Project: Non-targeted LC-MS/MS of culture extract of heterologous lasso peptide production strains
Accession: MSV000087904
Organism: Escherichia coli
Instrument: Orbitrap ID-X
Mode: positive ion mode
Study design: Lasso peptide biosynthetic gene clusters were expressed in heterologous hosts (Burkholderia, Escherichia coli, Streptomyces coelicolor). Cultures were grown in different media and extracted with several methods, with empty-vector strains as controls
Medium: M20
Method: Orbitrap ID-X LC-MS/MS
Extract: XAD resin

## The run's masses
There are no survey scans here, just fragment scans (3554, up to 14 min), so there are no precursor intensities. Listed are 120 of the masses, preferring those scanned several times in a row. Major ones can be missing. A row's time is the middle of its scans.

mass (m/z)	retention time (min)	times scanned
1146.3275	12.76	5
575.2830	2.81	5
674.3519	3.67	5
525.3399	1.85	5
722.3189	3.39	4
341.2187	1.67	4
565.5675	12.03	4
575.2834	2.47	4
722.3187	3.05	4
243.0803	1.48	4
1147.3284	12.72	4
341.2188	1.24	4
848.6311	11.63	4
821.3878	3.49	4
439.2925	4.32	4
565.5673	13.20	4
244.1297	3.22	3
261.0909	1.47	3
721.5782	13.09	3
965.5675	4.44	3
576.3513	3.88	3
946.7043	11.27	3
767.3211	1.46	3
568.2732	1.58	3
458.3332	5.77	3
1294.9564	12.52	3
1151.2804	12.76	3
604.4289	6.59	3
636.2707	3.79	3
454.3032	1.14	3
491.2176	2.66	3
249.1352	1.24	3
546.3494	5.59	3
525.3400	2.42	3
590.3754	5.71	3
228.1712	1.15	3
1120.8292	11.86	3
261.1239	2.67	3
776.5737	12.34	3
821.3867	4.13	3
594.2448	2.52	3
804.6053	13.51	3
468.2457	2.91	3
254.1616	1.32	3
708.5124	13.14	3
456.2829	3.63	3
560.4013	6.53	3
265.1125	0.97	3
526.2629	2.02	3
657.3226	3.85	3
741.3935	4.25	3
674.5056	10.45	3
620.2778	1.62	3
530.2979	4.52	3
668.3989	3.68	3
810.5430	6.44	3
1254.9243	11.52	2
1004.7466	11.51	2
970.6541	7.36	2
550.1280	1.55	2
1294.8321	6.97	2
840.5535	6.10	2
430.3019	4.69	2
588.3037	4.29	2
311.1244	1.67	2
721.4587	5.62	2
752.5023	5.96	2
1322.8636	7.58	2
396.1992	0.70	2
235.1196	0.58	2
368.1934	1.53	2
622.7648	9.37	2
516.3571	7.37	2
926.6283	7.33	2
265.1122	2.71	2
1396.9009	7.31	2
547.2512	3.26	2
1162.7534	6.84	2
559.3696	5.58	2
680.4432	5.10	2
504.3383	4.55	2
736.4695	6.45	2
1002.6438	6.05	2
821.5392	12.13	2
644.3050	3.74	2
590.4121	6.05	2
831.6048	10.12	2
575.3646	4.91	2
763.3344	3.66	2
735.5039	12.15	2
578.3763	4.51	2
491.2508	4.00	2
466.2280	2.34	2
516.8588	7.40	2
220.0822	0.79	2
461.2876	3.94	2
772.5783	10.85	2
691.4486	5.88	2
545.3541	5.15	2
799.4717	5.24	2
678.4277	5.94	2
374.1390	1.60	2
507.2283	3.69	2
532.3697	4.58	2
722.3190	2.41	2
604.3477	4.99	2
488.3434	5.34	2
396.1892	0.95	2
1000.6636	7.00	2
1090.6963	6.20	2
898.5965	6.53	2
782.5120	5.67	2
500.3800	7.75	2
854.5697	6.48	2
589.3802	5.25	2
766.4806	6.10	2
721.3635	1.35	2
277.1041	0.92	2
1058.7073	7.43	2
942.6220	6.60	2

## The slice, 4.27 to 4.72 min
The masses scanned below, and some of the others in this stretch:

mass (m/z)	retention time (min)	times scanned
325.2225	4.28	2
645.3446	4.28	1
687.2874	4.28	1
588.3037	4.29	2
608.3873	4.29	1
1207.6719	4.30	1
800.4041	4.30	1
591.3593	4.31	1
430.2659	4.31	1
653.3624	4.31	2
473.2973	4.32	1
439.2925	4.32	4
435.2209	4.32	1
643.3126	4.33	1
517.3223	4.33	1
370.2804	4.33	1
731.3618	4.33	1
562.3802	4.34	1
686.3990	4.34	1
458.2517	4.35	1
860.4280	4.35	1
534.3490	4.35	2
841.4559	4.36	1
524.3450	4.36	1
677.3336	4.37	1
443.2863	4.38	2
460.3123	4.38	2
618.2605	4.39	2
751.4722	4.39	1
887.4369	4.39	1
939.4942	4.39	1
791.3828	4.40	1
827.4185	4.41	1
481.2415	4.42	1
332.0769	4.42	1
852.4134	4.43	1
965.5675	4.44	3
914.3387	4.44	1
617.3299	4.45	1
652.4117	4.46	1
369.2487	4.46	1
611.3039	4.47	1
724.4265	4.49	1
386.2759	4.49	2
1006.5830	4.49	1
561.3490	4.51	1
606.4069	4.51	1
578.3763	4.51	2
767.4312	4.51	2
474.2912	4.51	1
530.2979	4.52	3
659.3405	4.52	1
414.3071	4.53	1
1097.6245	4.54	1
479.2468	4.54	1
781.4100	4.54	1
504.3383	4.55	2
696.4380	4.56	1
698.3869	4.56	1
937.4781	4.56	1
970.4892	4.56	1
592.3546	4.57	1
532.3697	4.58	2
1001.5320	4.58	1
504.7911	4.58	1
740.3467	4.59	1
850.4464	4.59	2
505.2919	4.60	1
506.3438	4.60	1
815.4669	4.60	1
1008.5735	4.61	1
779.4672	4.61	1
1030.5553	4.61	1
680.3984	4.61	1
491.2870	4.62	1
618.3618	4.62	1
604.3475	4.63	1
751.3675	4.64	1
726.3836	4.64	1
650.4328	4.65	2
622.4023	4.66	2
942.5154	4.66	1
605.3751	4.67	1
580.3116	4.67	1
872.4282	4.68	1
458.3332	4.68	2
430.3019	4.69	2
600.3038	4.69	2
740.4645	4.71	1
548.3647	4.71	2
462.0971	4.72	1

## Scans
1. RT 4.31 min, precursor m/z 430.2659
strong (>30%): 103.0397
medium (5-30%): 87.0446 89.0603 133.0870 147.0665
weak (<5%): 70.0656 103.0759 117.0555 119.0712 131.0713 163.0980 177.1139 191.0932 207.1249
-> [M+NH4]+ of C18H36O10; best candidate, uncertain: CCOC(=O)COCCOCCOCCOCCOCCOCCOCCO. A better scan would help confirm this. Confidence 0.62.
Peaks: 87.0446: C4H7O2+; 89.0603: C4H9O2+; 103.0397: C4H7O3+
Candidates for C18H36O10 [M+NH4]+, with the chance of each: CCOC(=O)COCCOCCOCCOCCOCCOCCOCCO, p=0.62; COC(=O)CCOCCOCCOCCOCCOCCOCCOCCO, p=0.04; other, p=0.34

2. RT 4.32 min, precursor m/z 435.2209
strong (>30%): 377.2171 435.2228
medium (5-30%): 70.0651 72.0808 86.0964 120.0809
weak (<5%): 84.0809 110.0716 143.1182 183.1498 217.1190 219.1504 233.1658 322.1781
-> Elutes with scan 1, and together they fit one molecule, C18H36O10, as [M+NH4]+ there and [M+Na]+ here. From this scan alone: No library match. Candidate ion formulas, none certain: C16H31N6O8+, score 0.17. Low-mass fragments fit 143.1182 C7H15N2O+, 120.0809 C8H10N+, 110.0716 C5H8N3+, 86.0964 C5H12N+, 84.0809 C5H10N+, 72.0808 C4H10N+, 70.0651 C4H8N+. Possible markers: 120.0809 (phenylalanine immonium), 86.0964 (leucine or isoleucine immonium), 70.0651 (proline immonium).

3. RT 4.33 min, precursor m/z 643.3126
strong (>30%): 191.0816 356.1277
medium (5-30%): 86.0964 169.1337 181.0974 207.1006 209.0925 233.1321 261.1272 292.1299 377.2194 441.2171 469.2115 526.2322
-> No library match. No confident formula. Low-mass fragments fit 169.1337 C9H17N2O+, 86.0964 C5H12N+.

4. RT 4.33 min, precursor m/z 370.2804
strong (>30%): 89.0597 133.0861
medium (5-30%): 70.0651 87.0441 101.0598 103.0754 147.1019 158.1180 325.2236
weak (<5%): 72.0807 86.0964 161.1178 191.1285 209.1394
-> Best ion formula, uncertain: C17H40NO7+. Confidence 0.77.
Peaks: 87.0441: C4H7O2+; 89.0597: C4H9O2+; 101.0598: C5H9O2+; 103.0754: C5H11O2+; 147.1019: C7H15O3+; 158.1180: C8H16NO2+

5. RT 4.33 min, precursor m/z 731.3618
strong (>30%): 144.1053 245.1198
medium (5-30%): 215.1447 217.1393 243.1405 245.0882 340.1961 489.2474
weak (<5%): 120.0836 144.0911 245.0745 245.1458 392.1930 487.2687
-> Ion C35H52N7O8S+, likely [M+H]+ of C35H51N7O8S; structure open. What was isolated is the M+1 isotope of that ion. Confidence 0.71.

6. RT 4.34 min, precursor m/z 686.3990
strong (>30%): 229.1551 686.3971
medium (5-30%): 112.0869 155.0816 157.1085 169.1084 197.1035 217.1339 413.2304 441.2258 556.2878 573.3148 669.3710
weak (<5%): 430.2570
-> [M+H]+ of C33H51N9O7; a weak lead is CCC(C)C(NC(=O)C1CCCN1C(=O)C(Cc1ccccc1)NC(=O)C1CCCN1C(=O)CNC(=O)C(N)CCCNC(=N)N)C(=O)O or something close to it. Confidence 0.69. Class: Polypeptides.
Peaks: 112.0869: C5H10N3+; 155.0816: C7H11N2O2+; 157.1085: C6H13N4O+; 169.1084: C7H13N4O+; 197.1035: C8H13N4O2+; 217.1339: C13H17N2O+; 229.1551: C11H21N2O3+; 413.2304: C21H29N6O3+; 430.2570: C21H32N7O3+; 556.2878: C27H38N7O6+; 573.3148: C27H41N8O6+; 669.3710: C33H49N8O7+ loss of NH3; 686.3971: precursor

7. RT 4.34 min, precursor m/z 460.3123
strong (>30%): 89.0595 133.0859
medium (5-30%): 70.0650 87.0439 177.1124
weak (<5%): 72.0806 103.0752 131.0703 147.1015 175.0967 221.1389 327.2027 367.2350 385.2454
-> [M+NH4]+ of C20H42O10; a weak lead is OCCOCCOCCOCCOCCCCOCCOCCOCCOCCO or something close to it. Confidence 0.52. Class: Organooxygen compounds.
Peaks: 87.0439: C4H7O2+; 89.0595: C4H9O2+; 177.1124: C8H17O4+
Candidates for C20H42O10 [M+NH4]+, with the chance of each: OCCOCCOCCOCCOCCCCOCCOCCOCCOCCO, p=0.44; PEG-10EO, CCOCCOCCOCCOCCOCCOCCOCCOCCOCCO, p=0.08; other, p=0.48

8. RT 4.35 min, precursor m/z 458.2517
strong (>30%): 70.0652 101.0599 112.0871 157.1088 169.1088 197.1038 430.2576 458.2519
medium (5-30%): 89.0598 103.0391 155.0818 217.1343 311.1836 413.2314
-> Best ion formula, uncertain: C22H32N7O4+. Confidence 0.80. Class: Carboxylic acids and derivatives.
Peaks: 70.0652: C4H8N+; 101.0599: C5H9O2+; 103.0391: C4H7O3+; 112.0871: C5H10N3+; 155.0818: C7H11N2O2+; 157.1088: C6H13N4O+; 169.1088: C7H13N4O+; 197.1038: C8H13N4O2+; 217.1343: C13H17N2O+; 311.1836: C13H23N6O3+; 413.2314: C21H29N6O3+ loss of CH3NO; 430.2576: C21H32N7O3+ loss of CO; 458.2519: precursor
Candidates for C22H31N7O4 [M+H]+, with the chance of each: N=C(N)NCCCC1NC(=O)CNC(=O)C2CCCN2C(=O)C(Cc2ccccc2)NC1=O (in silico), p=0.08; N=C(N)NCCCC1NC(=O)C(Cc2ccccc2)NC(=O)C2CCCN2C(=O)CNC1=O (in silico), p=0.04; other, p=0.88

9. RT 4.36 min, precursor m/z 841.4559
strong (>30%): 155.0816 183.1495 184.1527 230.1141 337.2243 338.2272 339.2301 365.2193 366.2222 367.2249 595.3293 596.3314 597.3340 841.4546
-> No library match. No confident formula. Low-mass fragments fit 155.0816 C7H11N2O2+.

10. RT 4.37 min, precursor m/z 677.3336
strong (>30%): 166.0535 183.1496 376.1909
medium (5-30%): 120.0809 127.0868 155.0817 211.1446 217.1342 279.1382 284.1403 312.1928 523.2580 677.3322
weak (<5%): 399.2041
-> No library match. No confident formula. Low-mass fragments fit 155.0817 C7H11N2O2+, 127.0868 C6H11N2O+, 120.0809 C8H10N+.

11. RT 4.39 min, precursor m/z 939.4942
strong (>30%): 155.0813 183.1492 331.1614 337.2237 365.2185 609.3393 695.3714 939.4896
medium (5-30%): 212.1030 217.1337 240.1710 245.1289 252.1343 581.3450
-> Ion C45H67N10O12+, likely [M+H]+ of C45H66N10O12; structure open. Confidence 0.90.
Peaks: 155.0813: C7H11N2O2+; 183.1492: C10H19N2O+; 212.1030: C9H14N3O3+; 217.1337: C13H17N2O+; 240.1710: C12H22N3O2+; 245.1289: C14H17N2O2+; 252.1343: C12H18N3O3+; 331.1614: C13H23N4O6+; 337.2237: C17H29N4O3+; 939.4896: precursor

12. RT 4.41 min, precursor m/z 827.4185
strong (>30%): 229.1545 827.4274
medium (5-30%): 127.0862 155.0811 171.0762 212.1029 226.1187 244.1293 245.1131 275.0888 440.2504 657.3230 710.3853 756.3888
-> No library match. No confident formula. Low-mass fragments fit 171.0762 C7H11N2O3+.

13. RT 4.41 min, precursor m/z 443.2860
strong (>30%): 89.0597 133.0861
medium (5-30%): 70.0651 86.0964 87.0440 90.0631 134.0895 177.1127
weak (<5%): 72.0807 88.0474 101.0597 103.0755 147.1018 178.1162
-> Elutes with scan 7, and the two masses fit one molecule, C20H42O10, as [M+NH4]+ there and [M+H]+ here. From this scan alone: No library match. No confident formula. Low-mass fragments fit 89.0597 C4H9O2+, 87.0440 C4H7O2+, 86.0964 C5H12N+, 70.0651 C4H8N+. Possible markers: 89.0597 (polyethylene glycol unit).

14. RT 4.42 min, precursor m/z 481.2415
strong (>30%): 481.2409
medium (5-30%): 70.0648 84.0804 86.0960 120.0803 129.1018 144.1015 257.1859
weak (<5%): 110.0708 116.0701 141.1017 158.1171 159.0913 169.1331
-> Comes out with scan 7, and together they fit one molecule, C20H42O10, as [M+NH4]+ there and [M+K]+ here. Going by this scan only: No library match. Candidate ion formulas, none certain: C21H33N6O7+, score 0.12. Low-mass fragments fit 159.0913 C10H11N2+, 120.0803 C8H10N+, 116.0701 C5H10NO2+, 110.0708 C5H8N3+, 86.0960 C5H12N+, 84.0804 C5H10N+, 70.0648 C4H8N+. Possible markers: 159.0913 (tryptophan immonium), 120.0803 (phenylalanine immonium), 110.0708 (histidine immonium).

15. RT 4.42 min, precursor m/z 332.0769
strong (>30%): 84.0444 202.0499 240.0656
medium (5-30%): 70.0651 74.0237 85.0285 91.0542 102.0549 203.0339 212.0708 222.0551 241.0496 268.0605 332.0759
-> Ion C16H14NO7+, likely [M+H]+ of C16H13NO7; structure open. Confidence 0.86. Class: Carboxylic acids and derivatives.
Peaks: 70.0651: C4H8N+; 74.0237: C2H4NO2+; 84.0444: C4H6NO+; 85.0285: C4H5O2+; 91.0542: C7H7+; 102.0549: C4H8NO2+; 202.0499: C11H8NO3+; 203.0339: C11H7O4+; 212.0708: C13H10NO2+; 222.0551: C14H8NO2+; 240.0656: C14H10NO3+ loss of C2H4O4; 241.0496: C14H9O4+ loss of C2H5NO3; 268.0605: C15H10NO4+ loss of CH2O2 + H2O; 332.0759: precursor

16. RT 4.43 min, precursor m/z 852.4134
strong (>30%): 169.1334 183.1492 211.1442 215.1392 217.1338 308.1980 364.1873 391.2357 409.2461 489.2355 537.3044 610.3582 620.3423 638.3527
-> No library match. No confident formula. Low-mass fragments fit 169.1334 C9H17N2O+.

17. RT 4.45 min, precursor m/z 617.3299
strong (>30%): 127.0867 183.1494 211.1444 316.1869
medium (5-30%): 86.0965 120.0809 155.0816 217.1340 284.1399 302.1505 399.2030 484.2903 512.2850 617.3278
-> Ion C30H45N6O8+, likely [M+H]+ of C30H44N6O8; structure open. Confidence 0.97. Class: Polypeptides.
Peaks: 86.0965: C5H12N+; 120.0809: C8H10N+; 127.0867: C6H11N2O+; 155.0816: C7H11N2O2+; 183.1494: C10H19N2O+; 211.1444: C11H19N2O2+; 217.1340: C13H17N2O+; 284.1399: C16H18N3O2+; 302.1505: C16H20N3O3+; 316.1869: C14H26N3O5+; 512.2850: C24H40N4O8+•; 617.3278: precursor
Candidates for C30H44N6O8 [M+H]+, with the chance of each: CC(C)CC(NC(=O)C1CCCN1C(=O)C(Cc1ccccc1)NC(=O)C1CCCN1C(=O)CN)C(=O)NC(CO)C(=O)O (in silico), p=0.08; CCC(C)C(NC(=O)C1CCCN1C(=O)C(Cc1ccccc1)NC(=O)C1CCCN1C(=O)CN)C(=O)NC(CO)C(=O)O (in silico), p=0.08; other, p=0.84

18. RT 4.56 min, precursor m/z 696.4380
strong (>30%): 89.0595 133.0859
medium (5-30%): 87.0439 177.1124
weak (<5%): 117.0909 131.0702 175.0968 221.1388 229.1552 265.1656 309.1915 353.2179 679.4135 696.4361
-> [M+NH4]+ of C30H62O16, probably HO-PEG15-OH, OCCOCCOCCOCCOCCOCCOCCOCCOCCOCCOCCOCCOCCOCCOCCO. Confidence 0.89. Class: Organooxygen compounds.
Peaks: 87.0439: C4H7O2+; 89.0595: C4H9O2+ (*CCOCCO); 131.0702: C6H11O3+; 177.1124: C8H17O4+ (*CCOCCOCCOCCO); 696.4361: precursor
Candidates for C30H62O16 [M+NH4]+, with the chance of each: HO-PEG15-OH, OCCOCCOCCOCCOCCOCCOCCOCCOCCOCCOCCOCCOCCOCCOCCO, p=0.89; other, p=0.11

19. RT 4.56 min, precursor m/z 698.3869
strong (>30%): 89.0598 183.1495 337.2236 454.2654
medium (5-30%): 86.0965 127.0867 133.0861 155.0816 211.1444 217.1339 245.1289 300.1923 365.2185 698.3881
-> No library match. Candidate ion formulas, none certain: C34H56N3O12+, score 0.24. Low-mass fragments fit 155.0816 C7H11N2O2+, 127.0867 C6H11N2O+, 89.0598 C4H9O2+, 86.0965 C5H12N+. Possible markers: 89.0598 (polyethylene glycol unit).

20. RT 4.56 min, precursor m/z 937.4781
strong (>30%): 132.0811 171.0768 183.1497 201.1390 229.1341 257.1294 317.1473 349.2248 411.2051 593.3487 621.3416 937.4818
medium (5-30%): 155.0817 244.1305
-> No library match. No confident formula. Low-mass fragments fit 171.0768 C7H11N2O3+, 155.0817 C7H11N2O2+, 132.0811 C9H10N+.

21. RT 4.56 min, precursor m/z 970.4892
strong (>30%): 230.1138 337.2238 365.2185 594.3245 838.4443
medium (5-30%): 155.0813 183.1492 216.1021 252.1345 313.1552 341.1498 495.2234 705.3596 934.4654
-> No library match. No confident formula. Losses from the precursor: 2 H2O to 934.4654, C5H8O4 to 838.4443. Low-mass fragments fit 155.0813 C7H11N2O2+.

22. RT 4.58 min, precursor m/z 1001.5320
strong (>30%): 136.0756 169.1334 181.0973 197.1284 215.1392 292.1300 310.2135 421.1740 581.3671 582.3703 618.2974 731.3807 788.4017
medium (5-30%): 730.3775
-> Ion C47H73N10O14+, likely [M+H]+ of C47H72N10O14; structure open. Confidence 0.73.
Peaks: 136.0756: C8H10NO+; 169.1334: C9H17N2O+; 181.0973: C9H13N2O2+; 197.1284: C10H17N2O2+; 215.1392: C10H19N2O3+; 310.2135: C16H28N3O3+; 618.2974: C26H44N5O12+

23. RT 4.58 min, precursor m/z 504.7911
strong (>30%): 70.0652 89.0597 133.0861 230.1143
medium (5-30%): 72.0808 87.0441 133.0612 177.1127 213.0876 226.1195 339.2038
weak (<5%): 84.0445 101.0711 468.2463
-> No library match. No confident formula. Low-mass fragments fit 89.0597 C4H9O2+, 87.0441 C4H7O2+, 72.0808 C4H10N+, 70.0652 C4H8N+. Possible markers: 89.0597 (polyethylene glycol unit), 70.0652 (proline immonium).

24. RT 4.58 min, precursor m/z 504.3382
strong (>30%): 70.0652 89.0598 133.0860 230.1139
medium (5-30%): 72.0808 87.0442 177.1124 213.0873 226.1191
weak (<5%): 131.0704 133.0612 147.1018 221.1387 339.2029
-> Composition C22H50NO11+; not identified further. Confidence 0.94. Class: Organooxygen compounds. A better scan would help confirm this.
Peaks: 87.0442: C4H7O2+; 89.0598: C4H9O2+; 177.1124: C8H17O4+

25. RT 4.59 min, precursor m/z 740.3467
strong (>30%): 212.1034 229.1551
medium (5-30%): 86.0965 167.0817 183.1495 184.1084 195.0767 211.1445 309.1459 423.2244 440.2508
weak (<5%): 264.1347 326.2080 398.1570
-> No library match. No confident formula. Low-mass fragments fit 167.0817 C8H11N2O2+, 86.0965 C5H12N+.

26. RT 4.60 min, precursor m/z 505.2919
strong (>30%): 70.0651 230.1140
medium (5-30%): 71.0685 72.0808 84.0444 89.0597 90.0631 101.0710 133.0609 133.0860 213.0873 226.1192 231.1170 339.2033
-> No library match. No confident formula. Low-mass fragments fit 101.0710 C4H9N2O+, 89.0597 C4H9O2+, 84.0444 C4H6NO+, 72.0808 C4H10N+, 70.0651 C4H8N+. Possible markers: 89.0597 (polyethylene glycol unit), 70.0651 (proline immonium).

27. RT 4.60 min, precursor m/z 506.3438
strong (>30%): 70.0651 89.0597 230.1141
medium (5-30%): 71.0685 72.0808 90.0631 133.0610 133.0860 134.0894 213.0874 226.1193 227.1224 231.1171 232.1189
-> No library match. No confident formula. Low-mass fragments fit 89.0597 C4H9O2+, 72.0808 C4H10N+, 70.0651 C4H8N+. Possible markers: 89.0597 (polyethylene glycol unit), 70.0651 (proline immonium).

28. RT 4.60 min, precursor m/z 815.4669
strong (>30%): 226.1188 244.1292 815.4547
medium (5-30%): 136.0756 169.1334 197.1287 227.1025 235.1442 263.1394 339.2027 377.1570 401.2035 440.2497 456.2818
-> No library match. No confident formula. Low-mass fragments fit 169.1334 C9H17N2O+, 136.0756 C8H10NO+. Possible markers: 136.0756 (tyrosine immonium).

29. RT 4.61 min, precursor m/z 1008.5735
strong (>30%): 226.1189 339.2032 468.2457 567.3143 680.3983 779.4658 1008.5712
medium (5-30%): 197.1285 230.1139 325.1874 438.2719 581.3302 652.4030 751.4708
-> [M+H]+ of C46H77N11O14; a weak lead is CCC(C)C(NC(=O)C(CCC(=O)O)NC(=O)C(CC(C)C)NC(=O)C(CCC(N)=O)NC(=O)C1CCCN1C(=O)C(N)C(C)C)C(=O)NC(C(=O)N1CCCC1C(=O)NC(CC(N)=O)C(=O)O)C(C)C or something close to it. Confidence 0.51. Class: Peptidomimetics.
Peaks: 197.1285: C10H17N2O2+; 226.1189: C10H16N3O3+; 230.1139: C9H16N3O4+; 1008.5712: precursor
Candidates for C46H77N11O14 [M+H]+, with the chance of each: CCC(C)C(NC(=O)C(CCC(=O)O)NC(=O)C(CC(C)C)NC(=O)C(CCC(N)=O)NC(=O)C1CCCN1C(=O)C(N)C(C)C)C(=O)NC(C(=O)N1CCCC1C(=O)NC(CC(N)=O)C(=O)O)C(C)C, p=0.18; other, p=0.82

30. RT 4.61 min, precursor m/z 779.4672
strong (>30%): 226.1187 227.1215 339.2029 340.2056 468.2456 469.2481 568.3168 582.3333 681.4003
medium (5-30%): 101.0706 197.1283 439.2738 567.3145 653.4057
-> Ion C37H63N8O10+, likely [M+H]+ of C37H62N8O10; structure open. Confidence 0.87. Class: Carboxylic acids and derivatives. A better scan would help confirm this.
Peaks: 101.0706: C4H9N2O+; 197.1283: C10H17N2O2+; 226.1187: C10H16N3O3+; 339.2029: C16H27N4O4+; 340.2056: C25H26N+; 468.2456: C21H34N5O7+; 582.3333: C22H46N8O10+•

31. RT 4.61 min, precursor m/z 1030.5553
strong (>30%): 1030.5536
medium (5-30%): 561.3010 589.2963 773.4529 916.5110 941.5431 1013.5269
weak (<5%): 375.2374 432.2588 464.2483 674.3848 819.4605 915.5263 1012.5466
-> Elutes with scan 29, and the two masses fit one molecule, C46H77N11O14, as [M+H]+ there and [M+Na]+ here. The ion is then C46H77N11NaO14+.
Peaks: 915.5263: C42H72N10NaO11+; 1012.5466: C46H75N11NaO13+ loss of H2O; 1013.5269: C46H74N10NaO14+ loss of NH3; 1030.5536: precursor

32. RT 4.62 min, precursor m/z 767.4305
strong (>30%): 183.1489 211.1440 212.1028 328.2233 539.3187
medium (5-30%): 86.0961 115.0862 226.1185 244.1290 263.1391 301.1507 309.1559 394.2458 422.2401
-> Ion C35H59N8O11+, likely [M+H]+ of C35H58N8O11; structure open. A better scan would help confirm this. Confidence 0.86.
Peaks: 86.0961: C5H12N+; 115.0862: C5H11N2O+; 183.1489: C10H19N2O+; 211.1440: C11H19N2O2+; 212.1028: C9H14N3O3+; 226.1185: C10H16N3O3+; 244.1290: C10H18N3O4+; 263.1391: C14H19N2O3+; 301.1507: C12H21N4O5+; 309.1559: C14H21N4O4+; 328.2233: C16H30N3O4+; 394.2458: C19H32N5O4+

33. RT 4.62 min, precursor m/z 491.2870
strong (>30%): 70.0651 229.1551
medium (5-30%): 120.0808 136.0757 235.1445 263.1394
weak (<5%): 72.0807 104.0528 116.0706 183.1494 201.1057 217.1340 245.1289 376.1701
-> Ion C25H39N4O6+, likely [M+H]+ of C25H38N4O6; structure open. Confidence 0.87.
Peaks: 70.0651: C4H8N+; 116.0706: C5H10NO2+; 120.0808: C8H10N+; 136.0757: C8H10NO+; 217.1340: C13H17N2O+; 229.1551: C11H21N2O3+; 235.1445: C13H19N2O2+; 263.1394: C14H19N2O3+
Candidates for C25H38N4O6 [M+H]+, with the chance of each: tyrosyl-l-valyl-l-prolyl-l-leucine, CC(C)CC(NC(=O)C1CCCN1C(=O)C(NC(=O)C(N)Cc1ccc(O)cc1)C(C)C)C(=O)O, p=0.18; CCC(C)C(NC(=O)C1CCCN1C(=O)C(NC(=O)C(N)Cc1ccc(O)cc1)C(C)C)C(=O)O (in silico), p=0.03; other, p=0.79

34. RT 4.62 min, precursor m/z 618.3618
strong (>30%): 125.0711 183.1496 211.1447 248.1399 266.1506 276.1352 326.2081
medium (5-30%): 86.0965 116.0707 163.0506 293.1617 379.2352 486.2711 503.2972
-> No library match. Candidate ion formulas, none certain: C29H52N3O11+, score 0.35; C30H56N3O6S2+, score 0.13. Low-mass fragments fit 125.0711 C6H9N2O+, 116.0707 C5H10NO2+, 86.0965 C5H12N+.

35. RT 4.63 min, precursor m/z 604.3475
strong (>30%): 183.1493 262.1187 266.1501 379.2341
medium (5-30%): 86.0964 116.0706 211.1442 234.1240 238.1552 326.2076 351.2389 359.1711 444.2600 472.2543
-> Best ion formula, uncertain: C29H46N7O7+. A better scan would help confirm this. Confidence 0.69.
Peaks: 86.0964: C5H12N+; 116.0706: C5H10NO2+; 183.1493: C10H19N2O+; 211.1442: C11H19N2O2+; 234.1240: C12H16N3O2+; 238.1552: C12H20N3O2+; 262.1187: C13H16N3O3+; 266.1501: C13H20N3O3+; 326.2076: C16H28N3O4+; 359.1711: C18H23N4O4+; 379.2341: C19H31N4O4+; 444.2600: C23H34N5O4+; 472.2543: C24H34N5O5+

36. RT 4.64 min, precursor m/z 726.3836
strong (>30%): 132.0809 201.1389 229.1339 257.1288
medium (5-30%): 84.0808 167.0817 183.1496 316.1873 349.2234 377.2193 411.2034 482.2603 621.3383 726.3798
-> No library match. No confident formula. Low-mass fragments fit 167.0817 C8H11N2O2+, 132.0809 C9H10N+, 84.0808 C5H10N+. Possible markers: 84.0808 (lysine or pipecolate immonium).

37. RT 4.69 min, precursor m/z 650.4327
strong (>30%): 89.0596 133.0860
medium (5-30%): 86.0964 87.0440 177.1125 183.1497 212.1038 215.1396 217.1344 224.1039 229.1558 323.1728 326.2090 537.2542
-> Composition C29H64NO14+; not identified further. Confidence 0.94. Class: Organooxygen compounds. A better scan would help confirm this.
Peaks: 87.0440: C4H7O2+; 89.0596: C4H9O2+; 177.1125: C8H17O4+; 212.1038: C11H16O4+•; 224.1039: C12H16O4+•; 323.1728: C17H25NO5+•

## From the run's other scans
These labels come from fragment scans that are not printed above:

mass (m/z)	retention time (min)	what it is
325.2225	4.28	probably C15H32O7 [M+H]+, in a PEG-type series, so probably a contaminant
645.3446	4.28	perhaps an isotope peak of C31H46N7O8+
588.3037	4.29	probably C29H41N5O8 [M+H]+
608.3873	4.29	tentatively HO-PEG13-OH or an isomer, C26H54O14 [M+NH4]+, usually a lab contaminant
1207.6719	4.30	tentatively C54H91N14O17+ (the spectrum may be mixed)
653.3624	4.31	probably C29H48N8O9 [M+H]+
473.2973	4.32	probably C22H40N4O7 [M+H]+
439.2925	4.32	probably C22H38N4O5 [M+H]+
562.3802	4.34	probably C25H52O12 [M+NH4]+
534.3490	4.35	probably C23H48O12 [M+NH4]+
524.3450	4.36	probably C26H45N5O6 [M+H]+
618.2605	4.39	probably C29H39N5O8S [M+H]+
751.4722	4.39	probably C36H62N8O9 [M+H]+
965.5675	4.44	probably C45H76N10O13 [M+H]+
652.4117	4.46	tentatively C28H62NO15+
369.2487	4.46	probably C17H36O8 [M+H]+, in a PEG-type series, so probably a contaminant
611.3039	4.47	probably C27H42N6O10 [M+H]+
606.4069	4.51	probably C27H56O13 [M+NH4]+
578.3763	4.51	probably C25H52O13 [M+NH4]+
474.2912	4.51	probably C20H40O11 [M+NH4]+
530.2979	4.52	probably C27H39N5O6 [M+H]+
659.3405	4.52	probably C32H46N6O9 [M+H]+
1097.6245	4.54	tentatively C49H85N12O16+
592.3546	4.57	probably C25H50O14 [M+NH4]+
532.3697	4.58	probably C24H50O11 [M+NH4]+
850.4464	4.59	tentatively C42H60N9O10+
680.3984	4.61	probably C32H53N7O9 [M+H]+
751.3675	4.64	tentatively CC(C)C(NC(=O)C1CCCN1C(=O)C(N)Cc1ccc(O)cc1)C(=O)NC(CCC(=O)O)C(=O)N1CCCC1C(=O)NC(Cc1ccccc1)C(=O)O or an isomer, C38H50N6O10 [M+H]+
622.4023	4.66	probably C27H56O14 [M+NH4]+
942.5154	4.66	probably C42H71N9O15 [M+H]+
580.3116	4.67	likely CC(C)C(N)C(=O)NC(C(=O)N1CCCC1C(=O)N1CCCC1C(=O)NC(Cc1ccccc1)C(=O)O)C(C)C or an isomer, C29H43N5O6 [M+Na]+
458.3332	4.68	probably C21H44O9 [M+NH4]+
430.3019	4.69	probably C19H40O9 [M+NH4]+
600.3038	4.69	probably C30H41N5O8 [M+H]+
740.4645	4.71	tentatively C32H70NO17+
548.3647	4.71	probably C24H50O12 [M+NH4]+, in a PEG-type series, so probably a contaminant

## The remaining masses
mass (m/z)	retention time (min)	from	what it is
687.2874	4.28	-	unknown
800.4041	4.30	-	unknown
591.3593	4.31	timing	probably [M+H]+ of the molecule that gives 608.3873 (tentatively HO-PEG13-OH or an isomer), usually a lab contaminant
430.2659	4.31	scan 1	tentatively CCOC(=O)COCCOCCOCCOCCOCCOCCOCCO, C18H36O10 [M+NH4]+, usually a lab contaminant
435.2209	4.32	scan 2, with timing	probably [M+Na]+ of the molecule that gives 430.2659 (tentatively CCOC(=O)COCCOCCOCCOCCOCCOCCOCCO), usually a lab contaminant
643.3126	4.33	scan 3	unknown
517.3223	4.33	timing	probably [M+H]+ of the molecule that gives 534.3490 (C23H48O12)
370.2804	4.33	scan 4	tentatively C17H40NO7+
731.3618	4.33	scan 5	perhaps an isotope peak of C35H52N7O8S+
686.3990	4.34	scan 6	tentatively CCC(C)C(NC(=O)C1CCCN1C(=O)C(Cc1ccccc1)NC(=O)C1CCCN1C(=O)CNC(=O)C(N)CCCNC(=N)N)C(=O)O or an isomer, C33H51N9O7 [M+H]+
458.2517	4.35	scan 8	tentatively C22H32N7O4+
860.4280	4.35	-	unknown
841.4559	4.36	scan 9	unknown
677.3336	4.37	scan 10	unknown
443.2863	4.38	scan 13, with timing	probably [M+H]+ of the molecule that gives 460.3123 (tentatively OCCOCCOCCOCCOCCCCOCCOCCOCCOCCO or an isomer), usually a lab contaminant
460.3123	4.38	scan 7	tentatively OCCOCCOCCOCCOCCCCOCCOCCOCCOCCO or an isomer, C20H42O10 [M+NH4]+, usually a lab contaminant
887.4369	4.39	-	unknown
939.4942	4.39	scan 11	probably C45H66N10O12 [M+H]+
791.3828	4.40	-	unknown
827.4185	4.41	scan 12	unknown
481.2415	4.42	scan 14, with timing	probably [M+K]+ of the molecule that gives 460.3123 (tentatively OCCOCCOCCOCCOCCCCOCCOCCOCCOCCO or an isomer), usually a lab contaminant
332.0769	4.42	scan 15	probably C16H13NO7 [M+H]+
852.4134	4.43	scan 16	unknown
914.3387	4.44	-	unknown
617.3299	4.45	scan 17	probably C30H44N6O8 [M+H]+
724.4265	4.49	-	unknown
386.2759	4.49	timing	probably [M+NH4]+ of the molecule that gives 369.2487 (C17H36O8), in a PEG-type series, so probably a contaminant
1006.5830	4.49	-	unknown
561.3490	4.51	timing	probably [M+H]+ of the molecule that gives 578.3763 (C25H52O13)
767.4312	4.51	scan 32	probably C35H58N8O11 [M+H]+
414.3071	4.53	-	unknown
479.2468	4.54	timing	probably [M+Na]+ of the molecule that gives 474.2912 (C20H40O11)
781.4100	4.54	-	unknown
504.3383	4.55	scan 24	probably C22H50NO11+, in a PEG-type series, so probably a contaminant
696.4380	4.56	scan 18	likely HO-PEG15-OH, C30H62O16 [M+NH4]+, usually a lab contaminant
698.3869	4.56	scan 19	unknown
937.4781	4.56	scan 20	unknown
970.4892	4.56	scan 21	unknown
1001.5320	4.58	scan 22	probably C47H72N10O14 [M+H]+
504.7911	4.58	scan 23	unknown
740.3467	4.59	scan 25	unknown
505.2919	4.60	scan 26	unknown
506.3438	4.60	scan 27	unknown
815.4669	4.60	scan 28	unknown
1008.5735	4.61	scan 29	tentatively CCC(C)C(NC(=O)C(CCC(=O)O)NC(=O)C(CC(C)C)NC(=O)C(CCC(N)=O)NC(=O)C1CCCN1C(=O)C(N)C(C)C)C(=O)NC(C(=O)N1CCCC1C(=O)NC(CC(N)=O)C(=O)O)C(C)C or an isomer, C46H77N11O14 [M+H]+
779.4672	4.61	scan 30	probably C37H62N8O10 [M+H]+
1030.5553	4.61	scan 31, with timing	probably [M+Na]+ of the molecule that gives 1008.5735 (C46H77N11O14)
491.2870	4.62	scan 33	probably C25H38N4O6 [M+H]+
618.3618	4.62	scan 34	unknown
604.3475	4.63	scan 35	tentatively C29H46N7O7+
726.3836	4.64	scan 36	unknown
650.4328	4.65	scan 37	probably C29H64NO14+
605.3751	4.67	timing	probably [M+H]+ of the molecule that gives 622.4023 (C27H56O14)
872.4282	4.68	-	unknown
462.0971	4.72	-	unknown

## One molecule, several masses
- At 4.29 min, 2 masses probably come from one molecule, tentatively HO-PEG13-OH or an isomer (C26H54O14), usually a lab contaminant: 608.3873 [M+NH4]+ and 591.3593 [M+H]+.
- At 4.31 min, 2 masses probably come from one molecule, tentatively CCOC(=O)COCCOCCOCCOCCOCCOCCOCCO (C18H36O10), usually a lab contaminant: 430.2659 [M+NH4]+ and 435.2209 [M+Na]+.
- At 4.35 min, 2 masses probably come from one molecule, C23H48O12: 534.3490 [M+NH4]+ and 517.3223 [M+H]+.
- At 4.38 min, 3 masses probably come from one molecule, tentatively OCCOCCOCCOCCOCCCCOCCOCCOCCOCCO or an isomer (C20H42O10), usually a lab contaminant: 460.3123 [M+NH4]+, 443.2863 [M+H]+ and 481.2415 [M+K]+.
- At 4.46 min, 2 masses probably come from one molecule, C17H36O8, in a PEG-type series, so probably a contaminant: 369.2487 [M+H]+ and 386.2759 [M+NH4]+.
- At 4.51 min, 2 masses probably come from one molecule, C25H52O13: 578.3763 [M+NH4]+ and 561.3490 [M+H]+.
- At 4.51 min, 2 masses probably come from one molecule, C20H40O11: 474.2912 [M+NH4]+ and 479.2468 [M+Na]+.
- At 4.61 min, 2 masses probably come from one molecule, tentatively CCC(C)C(NC(=O)C(CCC(=O)O)NC(=O)C(CC(C)C)NC(=O)C(CCC(N)=O)NC(=O)C1CCCN1C(=O)C(N)C(C)C)C(=O)NC(C(=O)N1CCCC1C(=O)NC(CC(N)=O)C(=O)O)C(C)C or an isomer (C46H77N11O14): 1008.5735 [M+H]+ and 1030.5553 [M+Na]+.
- At 4.66 min, 2 masses probably come from one molecule, C27H56O14: 622.4023 [M+NH4]+ and 605.3751 [M+H]+.